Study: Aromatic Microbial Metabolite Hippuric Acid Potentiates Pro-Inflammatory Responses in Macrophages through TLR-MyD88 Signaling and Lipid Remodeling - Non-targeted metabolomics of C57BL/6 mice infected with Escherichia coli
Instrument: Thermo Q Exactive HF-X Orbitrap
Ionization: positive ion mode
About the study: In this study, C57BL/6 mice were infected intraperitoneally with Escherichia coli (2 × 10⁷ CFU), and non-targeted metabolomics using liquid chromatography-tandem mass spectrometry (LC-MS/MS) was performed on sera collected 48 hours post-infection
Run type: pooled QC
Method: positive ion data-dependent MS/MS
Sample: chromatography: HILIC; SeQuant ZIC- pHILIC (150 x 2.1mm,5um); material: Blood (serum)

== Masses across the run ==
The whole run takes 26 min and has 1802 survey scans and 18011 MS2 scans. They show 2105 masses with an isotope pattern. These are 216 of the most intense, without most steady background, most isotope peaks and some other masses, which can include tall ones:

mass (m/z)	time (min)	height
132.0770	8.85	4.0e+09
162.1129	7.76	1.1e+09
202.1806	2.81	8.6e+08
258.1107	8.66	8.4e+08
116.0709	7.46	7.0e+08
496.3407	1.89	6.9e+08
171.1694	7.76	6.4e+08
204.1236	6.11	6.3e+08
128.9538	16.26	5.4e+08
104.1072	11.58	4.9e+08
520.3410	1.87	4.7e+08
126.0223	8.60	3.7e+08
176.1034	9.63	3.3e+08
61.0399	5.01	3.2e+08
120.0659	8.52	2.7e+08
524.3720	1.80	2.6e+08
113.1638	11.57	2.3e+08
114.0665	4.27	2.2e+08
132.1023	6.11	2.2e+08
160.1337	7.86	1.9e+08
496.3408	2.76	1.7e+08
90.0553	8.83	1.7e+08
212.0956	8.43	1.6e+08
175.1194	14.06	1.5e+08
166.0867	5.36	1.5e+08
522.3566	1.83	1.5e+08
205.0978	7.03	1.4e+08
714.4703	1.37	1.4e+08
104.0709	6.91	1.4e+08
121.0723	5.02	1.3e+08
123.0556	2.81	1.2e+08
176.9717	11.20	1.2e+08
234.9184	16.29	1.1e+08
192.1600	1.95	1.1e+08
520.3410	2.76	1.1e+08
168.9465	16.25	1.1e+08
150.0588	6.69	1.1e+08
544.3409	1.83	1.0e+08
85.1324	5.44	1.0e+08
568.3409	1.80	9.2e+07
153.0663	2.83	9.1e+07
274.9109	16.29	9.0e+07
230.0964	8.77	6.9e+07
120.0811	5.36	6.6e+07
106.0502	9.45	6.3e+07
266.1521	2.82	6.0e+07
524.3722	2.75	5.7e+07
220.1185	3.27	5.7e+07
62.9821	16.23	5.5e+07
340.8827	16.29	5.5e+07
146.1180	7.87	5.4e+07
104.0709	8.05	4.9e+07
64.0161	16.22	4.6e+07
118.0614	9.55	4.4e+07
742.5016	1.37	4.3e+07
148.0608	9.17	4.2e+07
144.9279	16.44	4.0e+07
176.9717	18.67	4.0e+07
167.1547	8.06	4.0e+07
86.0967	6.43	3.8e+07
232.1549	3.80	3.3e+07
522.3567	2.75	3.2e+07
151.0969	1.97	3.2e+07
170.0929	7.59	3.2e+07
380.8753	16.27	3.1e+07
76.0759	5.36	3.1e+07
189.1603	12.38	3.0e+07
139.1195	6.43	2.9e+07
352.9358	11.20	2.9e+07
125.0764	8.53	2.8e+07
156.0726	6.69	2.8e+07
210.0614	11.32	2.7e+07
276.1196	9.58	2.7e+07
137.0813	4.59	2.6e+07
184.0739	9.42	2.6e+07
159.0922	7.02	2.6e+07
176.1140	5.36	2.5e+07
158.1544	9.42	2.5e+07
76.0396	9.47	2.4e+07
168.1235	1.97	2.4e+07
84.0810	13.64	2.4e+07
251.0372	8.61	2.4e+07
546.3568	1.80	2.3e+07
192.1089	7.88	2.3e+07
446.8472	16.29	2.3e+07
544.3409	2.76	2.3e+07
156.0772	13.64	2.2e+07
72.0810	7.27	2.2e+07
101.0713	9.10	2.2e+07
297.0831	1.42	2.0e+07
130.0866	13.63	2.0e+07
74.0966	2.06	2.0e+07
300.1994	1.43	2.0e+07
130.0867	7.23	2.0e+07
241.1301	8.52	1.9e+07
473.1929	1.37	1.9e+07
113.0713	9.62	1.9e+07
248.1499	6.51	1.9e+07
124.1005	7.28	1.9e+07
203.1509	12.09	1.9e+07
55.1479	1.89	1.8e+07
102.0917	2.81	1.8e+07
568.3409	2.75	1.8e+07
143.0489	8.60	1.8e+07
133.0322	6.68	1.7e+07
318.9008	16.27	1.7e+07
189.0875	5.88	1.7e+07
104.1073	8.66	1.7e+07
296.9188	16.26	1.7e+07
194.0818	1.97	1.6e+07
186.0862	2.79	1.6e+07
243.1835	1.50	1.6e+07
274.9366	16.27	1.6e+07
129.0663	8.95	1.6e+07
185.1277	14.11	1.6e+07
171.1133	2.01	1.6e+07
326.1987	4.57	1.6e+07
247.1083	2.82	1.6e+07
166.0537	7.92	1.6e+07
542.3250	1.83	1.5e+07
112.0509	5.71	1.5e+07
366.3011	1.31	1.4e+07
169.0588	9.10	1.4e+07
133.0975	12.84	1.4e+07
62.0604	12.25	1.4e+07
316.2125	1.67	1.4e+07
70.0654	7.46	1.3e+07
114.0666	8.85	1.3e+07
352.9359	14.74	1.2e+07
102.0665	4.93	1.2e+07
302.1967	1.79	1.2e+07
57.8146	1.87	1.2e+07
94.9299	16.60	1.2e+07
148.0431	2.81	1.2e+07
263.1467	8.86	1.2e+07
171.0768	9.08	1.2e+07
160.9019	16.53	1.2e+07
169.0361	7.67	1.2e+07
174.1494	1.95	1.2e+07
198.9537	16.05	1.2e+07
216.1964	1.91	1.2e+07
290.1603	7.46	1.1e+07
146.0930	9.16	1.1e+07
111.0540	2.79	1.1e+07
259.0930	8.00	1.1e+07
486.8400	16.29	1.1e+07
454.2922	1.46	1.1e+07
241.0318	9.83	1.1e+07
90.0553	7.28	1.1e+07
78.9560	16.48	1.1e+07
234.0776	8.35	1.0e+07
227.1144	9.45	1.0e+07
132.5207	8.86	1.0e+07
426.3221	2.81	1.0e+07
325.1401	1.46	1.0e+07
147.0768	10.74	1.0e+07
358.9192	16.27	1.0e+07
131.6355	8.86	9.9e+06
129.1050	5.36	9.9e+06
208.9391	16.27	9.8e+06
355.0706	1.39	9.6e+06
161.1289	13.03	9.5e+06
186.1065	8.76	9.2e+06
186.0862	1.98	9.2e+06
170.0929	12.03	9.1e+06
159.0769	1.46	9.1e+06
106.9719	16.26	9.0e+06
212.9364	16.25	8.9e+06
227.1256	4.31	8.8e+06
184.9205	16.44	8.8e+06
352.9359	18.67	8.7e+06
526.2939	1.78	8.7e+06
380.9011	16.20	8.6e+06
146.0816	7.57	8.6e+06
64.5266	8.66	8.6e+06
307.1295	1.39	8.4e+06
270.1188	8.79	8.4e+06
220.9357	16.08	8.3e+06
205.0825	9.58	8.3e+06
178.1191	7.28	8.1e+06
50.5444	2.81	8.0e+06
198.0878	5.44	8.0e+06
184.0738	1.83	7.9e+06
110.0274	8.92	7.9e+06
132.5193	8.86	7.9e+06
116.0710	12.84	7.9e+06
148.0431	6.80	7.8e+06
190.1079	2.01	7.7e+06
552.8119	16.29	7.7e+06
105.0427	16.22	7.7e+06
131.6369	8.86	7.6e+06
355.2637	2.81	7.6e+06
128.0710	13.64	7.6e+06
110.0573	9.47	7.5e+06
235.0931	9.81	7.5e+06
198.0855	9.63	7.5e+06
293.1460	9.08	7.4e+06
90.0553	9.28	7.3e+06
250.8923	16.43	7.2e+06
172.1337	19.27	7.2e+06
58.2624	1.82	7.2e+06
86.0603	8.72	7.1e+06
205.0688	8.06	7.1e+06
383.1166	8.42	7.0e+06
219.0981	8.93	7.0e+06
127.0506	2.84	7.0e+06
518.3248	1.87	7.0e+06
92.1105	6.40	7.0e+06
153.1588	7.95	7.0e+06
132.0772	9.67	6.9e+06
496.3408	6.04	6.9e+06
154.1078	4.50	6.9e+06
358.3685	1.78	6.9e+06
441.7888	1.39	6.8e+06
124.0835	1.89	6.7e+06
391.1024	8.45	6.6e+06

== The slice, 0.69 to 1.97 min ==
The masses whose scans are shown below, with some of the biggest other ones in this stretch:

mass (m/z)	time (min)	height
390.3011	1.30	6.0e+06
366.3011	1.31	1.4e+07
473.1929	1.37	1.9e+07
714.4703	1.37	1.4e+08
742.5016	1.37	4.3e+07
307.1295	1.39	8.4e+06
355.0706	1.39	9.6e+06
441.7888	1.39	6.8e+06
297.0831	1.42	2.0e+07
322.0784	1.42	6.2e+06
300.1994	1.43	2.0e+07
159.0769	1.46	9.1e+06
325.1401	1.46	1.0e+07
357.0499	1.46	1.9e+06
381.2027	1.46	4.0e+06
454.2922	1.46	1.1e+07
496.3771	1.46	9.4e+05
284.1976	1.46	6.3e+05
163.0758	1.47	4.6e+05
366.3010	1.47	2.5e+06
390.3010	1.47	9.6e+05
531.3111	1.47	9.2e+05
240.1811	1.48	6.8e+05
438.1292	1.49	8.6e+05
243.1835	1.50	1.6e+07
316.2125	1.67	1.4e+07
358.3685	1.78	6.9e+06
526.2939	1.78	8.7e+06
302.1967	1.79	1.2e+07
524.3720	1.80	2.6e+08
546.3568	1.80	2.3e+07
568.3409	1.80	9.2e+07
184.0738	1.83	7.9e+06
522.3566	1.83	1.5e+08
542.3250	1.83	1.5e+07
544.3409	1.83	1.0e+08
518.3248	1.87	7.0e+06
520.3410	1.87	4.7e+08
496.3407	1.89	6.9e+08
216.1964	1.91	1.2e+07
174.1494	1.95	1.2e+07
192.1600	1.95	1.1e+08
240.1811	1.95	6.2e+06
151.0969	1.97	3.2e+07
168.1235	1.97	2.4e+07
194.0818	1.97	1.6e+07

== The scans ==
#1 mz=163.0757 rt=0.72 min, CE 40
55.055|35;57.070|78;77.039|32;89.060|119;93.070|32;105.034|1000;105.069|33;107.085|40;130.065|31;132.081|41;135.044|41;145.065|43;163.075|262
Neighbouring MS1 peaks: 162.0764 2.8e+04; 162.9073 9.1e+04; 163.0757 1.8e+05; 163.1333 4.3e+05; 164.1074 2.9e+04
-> The ion is C10H11O2+.
Chance of each structure for C10H10O2 [M+H]+: 3-methyl-2,4-benzodioxepine, CC1OC=c2ccccc2=CO1 24%; Benzoylacetone, CC(=O)CC(=O)c1ccccc1 18%; 1-(7-methoxycyclohepta-1,3,4,6-tetraen-1-yl)ethanone, COC1=CC=C=CC=C1C(C)=O 10%; Allyl benzoate, C=CCOC(=O)c1ccccc1 7%; none of these 41%
Peak formulas, by exact mass: 163.075: C10H11O2+ precursor; 145.065: C10H9O+ loss of H2O; 135.044: C8H7O2+ loss of C2H4; 105.034: C7H5O+ loss of C3H6O

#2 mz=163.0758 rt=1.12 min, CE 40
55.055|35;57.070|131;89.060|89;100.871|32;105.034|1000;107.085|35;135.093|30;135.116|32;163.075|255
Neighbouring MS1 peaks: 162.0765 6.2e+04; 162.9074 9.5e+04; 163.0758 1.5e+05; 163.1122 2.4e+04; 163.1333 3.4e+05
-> The ion is C10H11O2+.
Chance of each structure for C10H10O2 [M+H]+: Benzoylacetone, CC(=O)CC(=O)c1ccccc1 48%; Allyl benzoate, C=CCOC(=O)c1ccccc1 10%; none of these 42%
Peak formulas, by exact mass: 163.075: C10H11O2+ precursor; 105.034: C7H5O+ loss of C3H6O

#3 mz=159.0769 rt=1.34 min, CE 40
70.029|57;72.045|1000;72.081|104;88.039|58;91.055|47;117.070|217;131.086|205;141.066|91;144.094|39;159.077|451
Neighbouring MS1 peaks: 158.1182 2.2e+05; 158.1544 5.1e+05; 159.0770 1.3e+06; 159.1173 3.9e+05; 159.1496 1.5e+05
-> The ion is C6H11N2O3+.
Peak formulas, by exact mass: 159.077: C6H11N2O3+ precursor; 141.066: C6H9N2O2+ loss of H2O; 88.039: C3H6NO2+ loss of C3H5NO; 72.081: C4H10N+ loss of C2HNO3; 72.045: C3H6NO+ loss of C3H5NO2; 70.029: C3H4NO+ loss of C3H7NO2

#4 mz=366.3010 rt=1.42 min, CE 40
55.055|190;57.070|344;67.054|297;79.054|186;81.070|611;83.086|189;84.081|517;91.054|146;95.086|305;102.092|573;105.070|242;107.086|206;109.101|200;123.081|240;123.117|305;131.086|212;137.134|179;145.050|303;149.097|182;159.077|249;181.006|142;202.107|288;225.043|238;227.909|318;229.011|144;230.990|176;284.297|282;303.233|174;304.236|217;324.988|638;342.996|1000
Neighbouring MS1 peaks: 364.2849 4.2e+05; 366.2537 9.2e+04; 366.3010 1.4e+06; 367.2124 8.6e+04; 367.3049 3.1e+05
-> The ion is C22H40NO3+.
Peak formulas, by exact mass: 303.233: C20H31O2+; 149.097: C10H13O+; 131.086: C10H11+; 123.117: C9H15+; 123.081: C8H11O+; 109.101: C8H13+; 107.086: C8H11+; 105.070: C8H9+; 95.086: C7H11+; 91.054: C7H7+; 83.086: C6H11+; 81.070: C6H9+; 79.054: C6H7+; 67.054: C5H7+; 57.070: C4H9+; 55.055: C4H7+

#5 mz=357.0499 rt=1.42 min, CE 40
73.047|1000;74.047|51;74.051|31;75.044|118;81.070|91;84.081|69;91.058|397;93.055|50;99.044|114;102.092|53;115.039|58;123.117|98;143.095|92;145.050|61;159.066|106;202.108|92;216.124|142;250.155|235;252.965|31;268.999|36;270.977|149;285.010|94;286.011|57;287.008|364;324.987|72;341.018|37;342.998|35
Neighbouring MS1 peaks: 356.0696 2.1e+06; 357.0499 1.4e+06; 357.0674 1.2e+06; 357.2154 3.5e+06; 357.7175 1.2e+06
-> Fragments with one fitting formula: 159.066 C7H11O4+, 145.050 C6H9O4+, 123.117 C9H15+, 115.039 C5H7O3+, 102.092 C5H12NO+, 99.044 C5H7O2+, 84.081 C5H10N+, 81.070 C6H9+, 75.044 C3H7O2+. The spectrum may be mixed.

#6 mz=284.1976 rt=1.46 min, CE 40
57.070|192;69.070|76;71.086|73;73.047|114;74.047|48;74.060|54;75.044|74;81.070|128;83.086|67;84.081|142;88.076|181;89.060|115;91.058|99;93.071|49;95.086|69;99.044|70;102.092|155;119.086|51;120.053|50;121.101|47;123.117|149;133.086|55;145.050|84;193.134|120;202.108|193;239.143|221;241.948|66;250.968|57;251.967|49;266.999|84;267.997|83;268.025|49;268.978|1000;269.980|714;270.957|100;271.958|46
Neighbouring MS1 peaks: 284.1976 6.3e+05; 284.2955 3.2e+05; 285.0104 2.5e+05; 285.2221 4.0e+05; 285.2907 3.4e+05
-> Ion formula probably C14H26N3O3+. The call may need more than this one scan. The spectrum may be mixed.

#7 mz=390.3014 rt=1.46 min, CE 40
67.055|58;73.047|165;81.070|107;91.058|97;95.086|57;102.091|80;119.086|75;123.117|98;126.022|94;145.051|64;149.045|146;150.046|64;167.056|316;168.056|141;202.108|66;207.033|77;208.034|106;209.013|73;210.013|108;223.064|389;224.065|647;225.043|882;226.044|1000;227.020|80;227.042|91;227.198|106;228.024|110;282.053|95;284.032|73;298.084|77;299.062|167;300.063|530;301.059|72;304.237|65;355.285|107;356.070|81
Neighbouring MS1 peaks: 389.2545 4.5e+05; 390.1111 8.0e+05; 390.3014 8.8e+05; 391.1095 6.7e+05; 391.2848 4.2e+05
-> Ion formula probably C24H40NO3+. The call may need more than this one scan. Much of the strong signal is not assigned to this ion. The spectrum may be mixed.

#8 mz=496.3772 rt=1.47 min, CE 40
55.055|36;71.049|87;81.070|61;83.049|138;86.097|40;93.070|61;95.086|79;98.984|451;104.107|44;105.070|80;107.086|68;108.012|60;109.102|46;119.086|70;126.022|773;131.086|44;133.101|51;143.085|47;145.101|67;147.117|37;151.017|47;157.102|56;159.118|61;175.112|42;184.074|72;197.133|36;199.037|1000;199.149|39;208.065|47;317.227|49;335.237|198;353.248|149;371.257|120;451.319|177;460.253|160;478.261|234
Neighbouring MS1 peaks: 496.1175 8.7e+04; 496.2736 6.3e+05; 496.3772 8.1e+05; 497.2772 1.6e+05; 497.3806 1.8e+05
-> Ion formula probably C25H55NO6P+. The call may need more than this one scan.
Peak formulas, by exact mass: 451.319: C23H48O6P+ loss of C2H7N; 371.257: C17H40O6P+ loss of C8H15N; 199.037: C5H12O6P+; 184.074: C5H15NO4P+; 175.112: C12H15O+; 159.118: C12H15+; 157.102: C12H13+; 151.017: C4H8O4P+; 145.101: C11H13+; 143.085: C11H11+; 133.101: C10H13+; 131.086: C10H11+; 119.086: C9H11+; 109.102: C8H13+; 107.086: C8H11+; 105.070: C8H9+; 104.107: C5H14NO+; 98.984: H4O4P+; 95.086: C7H11+; 93.070: C7H9+; 86.097: C5H12N+; 83.049: C5H7O+; 81.070: C6H9+; 71.049: C4H7O+

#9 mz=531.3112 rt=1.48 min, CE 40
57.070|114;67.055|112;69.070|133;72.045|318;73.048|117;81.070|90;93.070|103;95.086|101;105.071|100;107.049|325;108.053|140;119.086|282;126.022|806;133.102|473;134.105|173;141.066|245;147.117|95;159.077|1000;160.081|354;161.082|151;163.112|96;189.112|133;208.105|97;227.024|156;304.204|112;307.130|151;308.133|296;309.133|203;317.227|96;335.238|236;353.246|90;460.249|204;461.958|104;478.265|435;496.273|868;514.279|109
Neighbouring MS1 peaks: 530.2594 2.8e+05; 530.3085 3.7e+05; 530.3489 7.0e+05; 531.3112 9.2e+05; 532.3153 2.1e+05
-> Ion formula probably C26H47N2O7S+. The call may need more than this one scan.
Chance of each structure for C26H43NO7S [M+NH4]+: CC(CCC(=O)NCCS(=O)(=O)O)C1CCC2C3C(=O)C(O)C4CC(O)CCC4(C)C3CCC12C (in silico) 10%; 7-oxo-taurodeoxycholate, CC(CCC(=O)NCCS(=O)(=O)O)C1CCC2C3C(=O)CC4CC(O)CCC4(C)C3CC(O)C12C 10%; none of these 80%
Peak formulas, by exact mass: 496.273: C26H42NO6S+ loss of H2O + NH3; 460.249: C23H40O7S+•; 309.133: C16H21O6+; 304.204: C19H28O3+•; 189.112: C9H17O4+; 163.112: C11H15O+; 159.077: C6H11N2O3+; 147.117: C11H15+; 141.066: C6H9N2O2+; 133.102: C10H13+; 126.022: C2H8NO3S+; 119.086: C9H11+; 107.049: C7H7O+; 105.071: C8H9+; 95.086: C7H11+; 93.070: C7H9+; 81.070: C6H9+; 72.045: C3H6NO+; 69.070: C5H9+; 67.055: C5H7+; 57.070: C4H9+

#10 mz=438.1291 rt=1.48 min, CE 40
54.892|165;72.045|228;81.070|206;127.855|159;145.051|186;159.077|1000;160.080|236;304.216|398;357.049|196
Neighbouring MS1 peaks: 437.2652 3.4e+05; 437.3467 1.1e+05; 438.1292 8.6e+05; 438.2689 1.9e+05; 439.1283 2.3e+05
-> Fragments with one fitting formula: 159.077 C6H11N2O3+, 145.051 C7H5N4+, 81.070 C6H9+, 72.045 C3H6NO+.

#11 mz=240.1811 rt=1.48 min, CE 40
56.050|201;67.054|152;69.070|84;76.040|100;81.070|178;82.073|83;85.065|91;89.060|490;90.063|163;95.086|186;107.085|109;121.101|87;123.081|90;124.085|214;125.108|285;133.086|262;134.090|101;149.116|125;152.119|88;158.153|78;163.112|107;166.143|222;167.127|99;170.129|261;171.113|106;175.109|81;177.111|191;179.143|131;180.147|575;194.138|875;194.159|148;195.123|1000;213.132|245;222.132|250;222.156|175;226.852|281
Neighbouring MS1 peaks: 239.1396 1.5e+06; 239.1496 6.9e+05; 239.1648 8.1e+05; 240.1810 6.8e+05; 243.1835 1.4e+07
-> Ion formula probably C10H26NO5+. The call may need more than this one scan.

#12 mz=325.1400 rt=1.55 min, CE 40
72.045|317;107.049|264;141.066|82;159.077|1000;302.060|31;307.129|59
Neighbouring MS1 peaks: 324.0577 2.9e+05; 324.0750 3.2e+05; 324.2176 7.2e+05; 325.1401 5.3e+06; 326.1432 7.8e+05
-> Ion formula probably C15H21N2O6+.
Peak formulas, by exact mass: 307.129: C15H19N2O5+ loss of H2O; 159.077: C6H11N2O3+ loss of C9H10O3; 141.066: C6H9N2O2+ loss of C9H12O4; 107.049: C7H7O+; 72.045: C3H6NO+

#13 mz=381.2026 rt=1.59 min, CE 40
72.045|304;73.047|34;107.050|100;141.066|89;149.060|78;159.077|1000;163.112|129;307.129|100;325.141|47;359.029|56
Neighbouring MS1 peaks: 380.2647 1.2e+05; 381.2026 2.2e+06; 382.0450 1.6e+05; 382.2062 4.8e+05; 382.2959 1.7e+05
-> C19H29N2O6+; most likely C19H28N2O6 as [M+H]+. No structure assigned.
Peak formulas, by exact mass: 325.141: C15H21N2O6+ loss of C4H8; 307.129: C15H19N2O5+ loss of C4H10O; 163.112: C11H15O+; 159.077: C6H11N2O3+; 149.060: C9H9O2+; 141.066: C6H9N2O2+; 107.050: C7H7O+; 72.045: C3H6NO+

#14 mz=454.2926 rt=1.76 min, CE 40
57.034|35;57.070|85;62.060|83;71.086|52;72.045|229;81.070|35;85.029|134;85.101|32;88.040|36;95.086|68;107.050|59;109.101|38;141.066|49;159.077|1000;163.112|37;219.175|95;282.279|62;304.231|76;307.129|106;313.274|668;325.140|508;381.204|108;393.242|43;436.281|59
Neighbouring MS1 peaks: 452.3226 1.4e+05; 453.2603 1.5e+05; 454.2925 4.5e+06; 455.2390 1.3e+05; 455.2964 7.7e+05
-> C23H40N3O6+; most likely C23H36N2O6 as [M+NH4]+. No structure assigned. Class: Carboxylic acids and derivatives. This scan alone may not settle the call.
Chance of each structure for C23H36N2O6 [M+NH4]+: CC(C)(C)c1cc(CCC(=O)OCCNC(=O)C(=O)NCCO)cc(C(C)(C)C)c1O (in silico) 18%; none of these 82%
Peak formulas, by exact mass: 436.281: C23H38N3O5+ loss of H2O; 381.204: C19H29N2O6+ loss of C4H11N; 325.140: C15H21N2O6+ loss of C8H19N; 313.274: C19H37O3+ loss of C4H3N3O3; 282.279: C18H36NO+ loss of C5H4N2O5; 219.175: C15H23O+; 159.077: C6H11N2O3+; 141.066: C6H9N2O2+; 107.050: C7H7O+; 95.086: C7H11+; 85.029: C4H5O2+; 72.045: C3H6NO+; 71.086: C5H11+; 62.060: C2H8NO+; 57.070: C4H9+

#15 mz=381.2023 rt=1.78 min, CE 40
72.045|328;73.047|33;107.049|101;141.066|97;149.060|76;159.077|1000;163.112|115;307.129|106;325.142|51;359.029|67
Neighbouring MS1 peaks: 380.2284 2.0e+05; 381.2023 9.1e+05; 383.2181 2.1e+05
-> Comes out with scan 14, whose fragments include this mass, so it may be a piece formed before the scan. Going by this scan only: C19H29N2O6+; most likely C19H28N2O6 as [M+H]+. No structure assigned.
Peak formulas, by exact mass: 307.129: C15H19N2O5+ loss of C4H10O; 163.112: C11H15O+; 159.077: C6H11N2O3+; 149.060: C9H9O2+; 141.066: C6H9N2O2+; 107.049: C7H7O+; 72.045: C3H6NO+

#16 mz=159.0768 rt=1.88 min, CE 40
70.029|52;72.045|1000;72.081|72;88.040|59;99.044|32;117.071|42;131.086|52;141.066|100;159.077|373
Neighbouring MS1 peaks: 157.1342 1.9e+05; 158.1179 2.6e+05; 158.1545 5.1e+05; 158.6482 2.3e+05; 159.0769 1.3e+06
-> Comes out with scan 14, which has this ion among its fragments, so it may be a piece formed before the scan. Going by this scan only: The ion is C6H11N2O3+.
Peak formulas, by exact mass: 159.077: C6H11N2O3+ precursor; 141.066: C6H9N2O2+ loss of H2O; 88.040: C3H6NO2+ loss of C3H5NO; 72.081: C4H10N+ loss of C2HNO3; 72.045: C3H6NO+ loss of C3H5NO2; 70.029: C3H4NO+ loss of C3H7NO2

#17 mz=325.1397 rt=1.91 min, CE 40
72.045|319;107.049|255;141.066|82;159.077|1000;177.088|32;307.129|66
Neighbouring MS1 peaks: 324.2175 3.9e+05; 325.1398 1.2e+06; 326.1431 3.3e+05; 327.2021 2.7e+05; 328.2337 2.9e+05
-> Elutes with scan 14, which has this ion among its fragments, so it may be a piece broken off in the ion source. Without that clue: Ion formula probably C15H21N2O6+.
Peak formulas, by exact mass: 307.129: C15H19N2O5+ loss of H2O; 159.077: C6H11N2O3+ loss of C9H10O3; 141.066: C6H9N2O2+ loss of C9H12O4; 107.049: C7H7O+; 72.045: C3H6NO+

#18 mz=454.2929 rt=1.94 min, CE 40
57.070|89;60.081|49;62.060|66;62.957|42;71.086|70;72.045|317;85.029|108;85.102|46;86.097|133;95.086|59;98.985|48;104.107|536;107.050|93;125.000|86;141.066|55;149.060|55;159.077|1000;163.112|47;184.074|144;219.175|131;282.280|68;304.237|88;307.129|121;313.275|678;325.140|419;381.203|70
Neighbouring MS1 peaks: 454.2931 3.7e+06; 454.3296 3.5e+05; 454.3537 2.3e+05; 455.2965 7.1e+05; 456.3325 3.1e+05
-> The ion is C23H40N3O6+. Class: Carboxylic acids and derivatives. This scan alone may not settle the call.
Peak formulas, by exact mass: 381.203: C19H29N2O6+ loss of C4H11N; 325.140: C15H21N2O6+ loss of C8H19N; 313.275: C19H37O3+ loss of C4H3N3O3; 282.280: C18H36NO+ loss of C5H4N2O5; 219.175: C15H23O+; 163.112: C11H15O+; 159.077: C6H11N2O3+; 149.060: C9H9O2+; 141.066: C6H9N2O2+; 107.050: C7H7O+; 104.107: C5H14NO+; 95.086: C7H11+; 86.097: C5H12N+; 85.102: C6H13+; 85.029: C4H5O2+; 72.045: C3H6NO+; 71.086: C5H11+; 62.060: C2H8NO+; 60.081: C3H10N+; 57.070: C4H9+

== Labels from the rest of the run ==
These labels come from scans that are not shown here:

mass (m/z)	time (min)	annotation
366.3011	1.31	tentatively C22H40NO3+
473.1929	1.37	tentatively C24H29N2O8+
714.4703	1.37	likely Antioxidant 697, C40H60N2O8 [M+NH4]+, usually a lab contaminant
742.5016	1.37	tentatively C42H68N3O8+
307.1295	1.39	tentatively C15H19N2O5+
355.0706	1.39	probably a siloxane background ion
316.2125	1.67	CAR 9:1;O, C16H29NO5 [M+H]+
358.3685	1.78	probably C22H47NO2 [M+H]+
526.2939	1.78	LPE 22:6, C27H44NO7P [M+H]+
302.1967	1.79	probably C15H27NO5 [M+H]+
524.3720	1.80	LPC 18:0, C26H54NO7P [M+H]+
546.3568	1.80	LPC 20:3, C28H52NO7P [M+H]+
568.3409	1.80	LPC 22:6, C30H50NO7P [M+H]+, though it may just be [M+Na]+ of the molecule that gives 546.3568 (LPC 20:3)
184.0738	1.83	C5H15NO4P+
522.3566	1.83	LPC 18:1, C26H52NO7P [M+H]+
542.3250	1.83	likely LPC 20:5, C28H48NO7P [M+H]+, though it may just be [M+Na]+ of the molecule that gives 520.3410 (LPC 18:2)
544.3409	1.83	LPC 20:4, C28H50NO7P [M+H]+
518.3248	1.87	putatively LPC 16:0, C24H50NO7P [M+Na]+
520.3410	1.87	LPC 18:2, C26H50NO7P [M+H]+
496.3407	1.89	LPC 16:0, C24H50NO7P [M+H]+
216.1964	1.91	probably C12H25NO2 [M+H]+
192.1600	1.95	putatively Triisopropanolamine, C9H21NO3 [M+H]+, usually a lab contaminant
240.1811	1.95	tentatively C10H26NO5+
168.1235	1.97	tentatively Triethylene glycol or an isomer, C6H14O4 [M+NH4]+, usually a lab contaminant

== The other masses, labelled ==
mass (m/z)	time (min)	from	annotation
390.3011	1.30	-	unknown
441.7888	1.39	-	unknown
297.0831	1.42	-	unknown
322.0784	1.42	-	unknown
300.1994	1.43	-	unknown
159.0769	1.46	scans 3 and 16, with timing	C6H11N2O3+, probably an in-source fragment of the molecule that gives 454.2922 (C23H36N2O6)
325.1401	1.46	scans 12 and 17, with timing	C15H21N2O6+, probably an in-source fragment of the molecule that gives 454.2922 (C23H36N2O6)
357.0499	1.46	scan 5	unknown
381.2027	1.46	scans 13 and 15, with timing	C19H29N2O6+, probably an in-source fragment of the molecule that gives 454.2922 (C23H36N2O6)
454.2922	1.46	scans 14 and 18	probably C23H36N2O6 [M+NH4]+
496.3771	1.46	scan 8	tentatively C25H55NO6P+
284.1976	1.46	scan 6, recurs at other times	tentatively C14H26N3O3+ (the spectrum may be mixed) (perhaps background, or a peak's tail)
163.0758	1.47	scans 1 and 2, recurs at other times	C10H11O2+ (perhaps background, or a peak's tail)
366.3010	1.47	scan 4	C22H40NO3+
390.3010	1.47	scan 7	tentatively C24H40NO3+ (the spectrum may be mixed)
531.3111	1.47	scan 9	tentatively C26H47N2O7S+
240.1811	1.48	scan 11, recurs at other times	tentatively C10H26NO5+ (perhaps background, or a peak's tail)
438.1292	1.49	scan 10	unknown
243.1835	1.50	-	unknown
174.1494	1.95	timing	probably [M+H-H2O]+ of the molecule that gives 192.1600 (putatively Triisopropanolamine), usually a lab contaminant
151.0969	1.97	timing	probably [M+H]+ of the molecule that gives 168.1235 (tentatively Triethylene glycol or an isomer), usually a lab contaminant
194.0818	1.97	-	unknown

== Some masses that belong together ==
- At 1.46 min, 4 masses probably come from one molecule, C23H36N2O6: 454.2922 [M+NH4]+, 159.0769 fragment, 325.1401 fragment and 381.2027 fragment.
- At 1.95 min, 2 masses probably come from one molecule, putatively Triisopropanolamine (C9H21NO3), usually a lab contaminant: 192.1600 [M+H]+ and 174.1494 [M+H-H2O]+.
- At 1.97 min, 2 masses probably come from one molecule, tentatively Triethylene glycol or an isomer (C6H14O4), usually a lab contaminant: 168.1235 [M+NH4]+ and 151.0969 [M+H]+.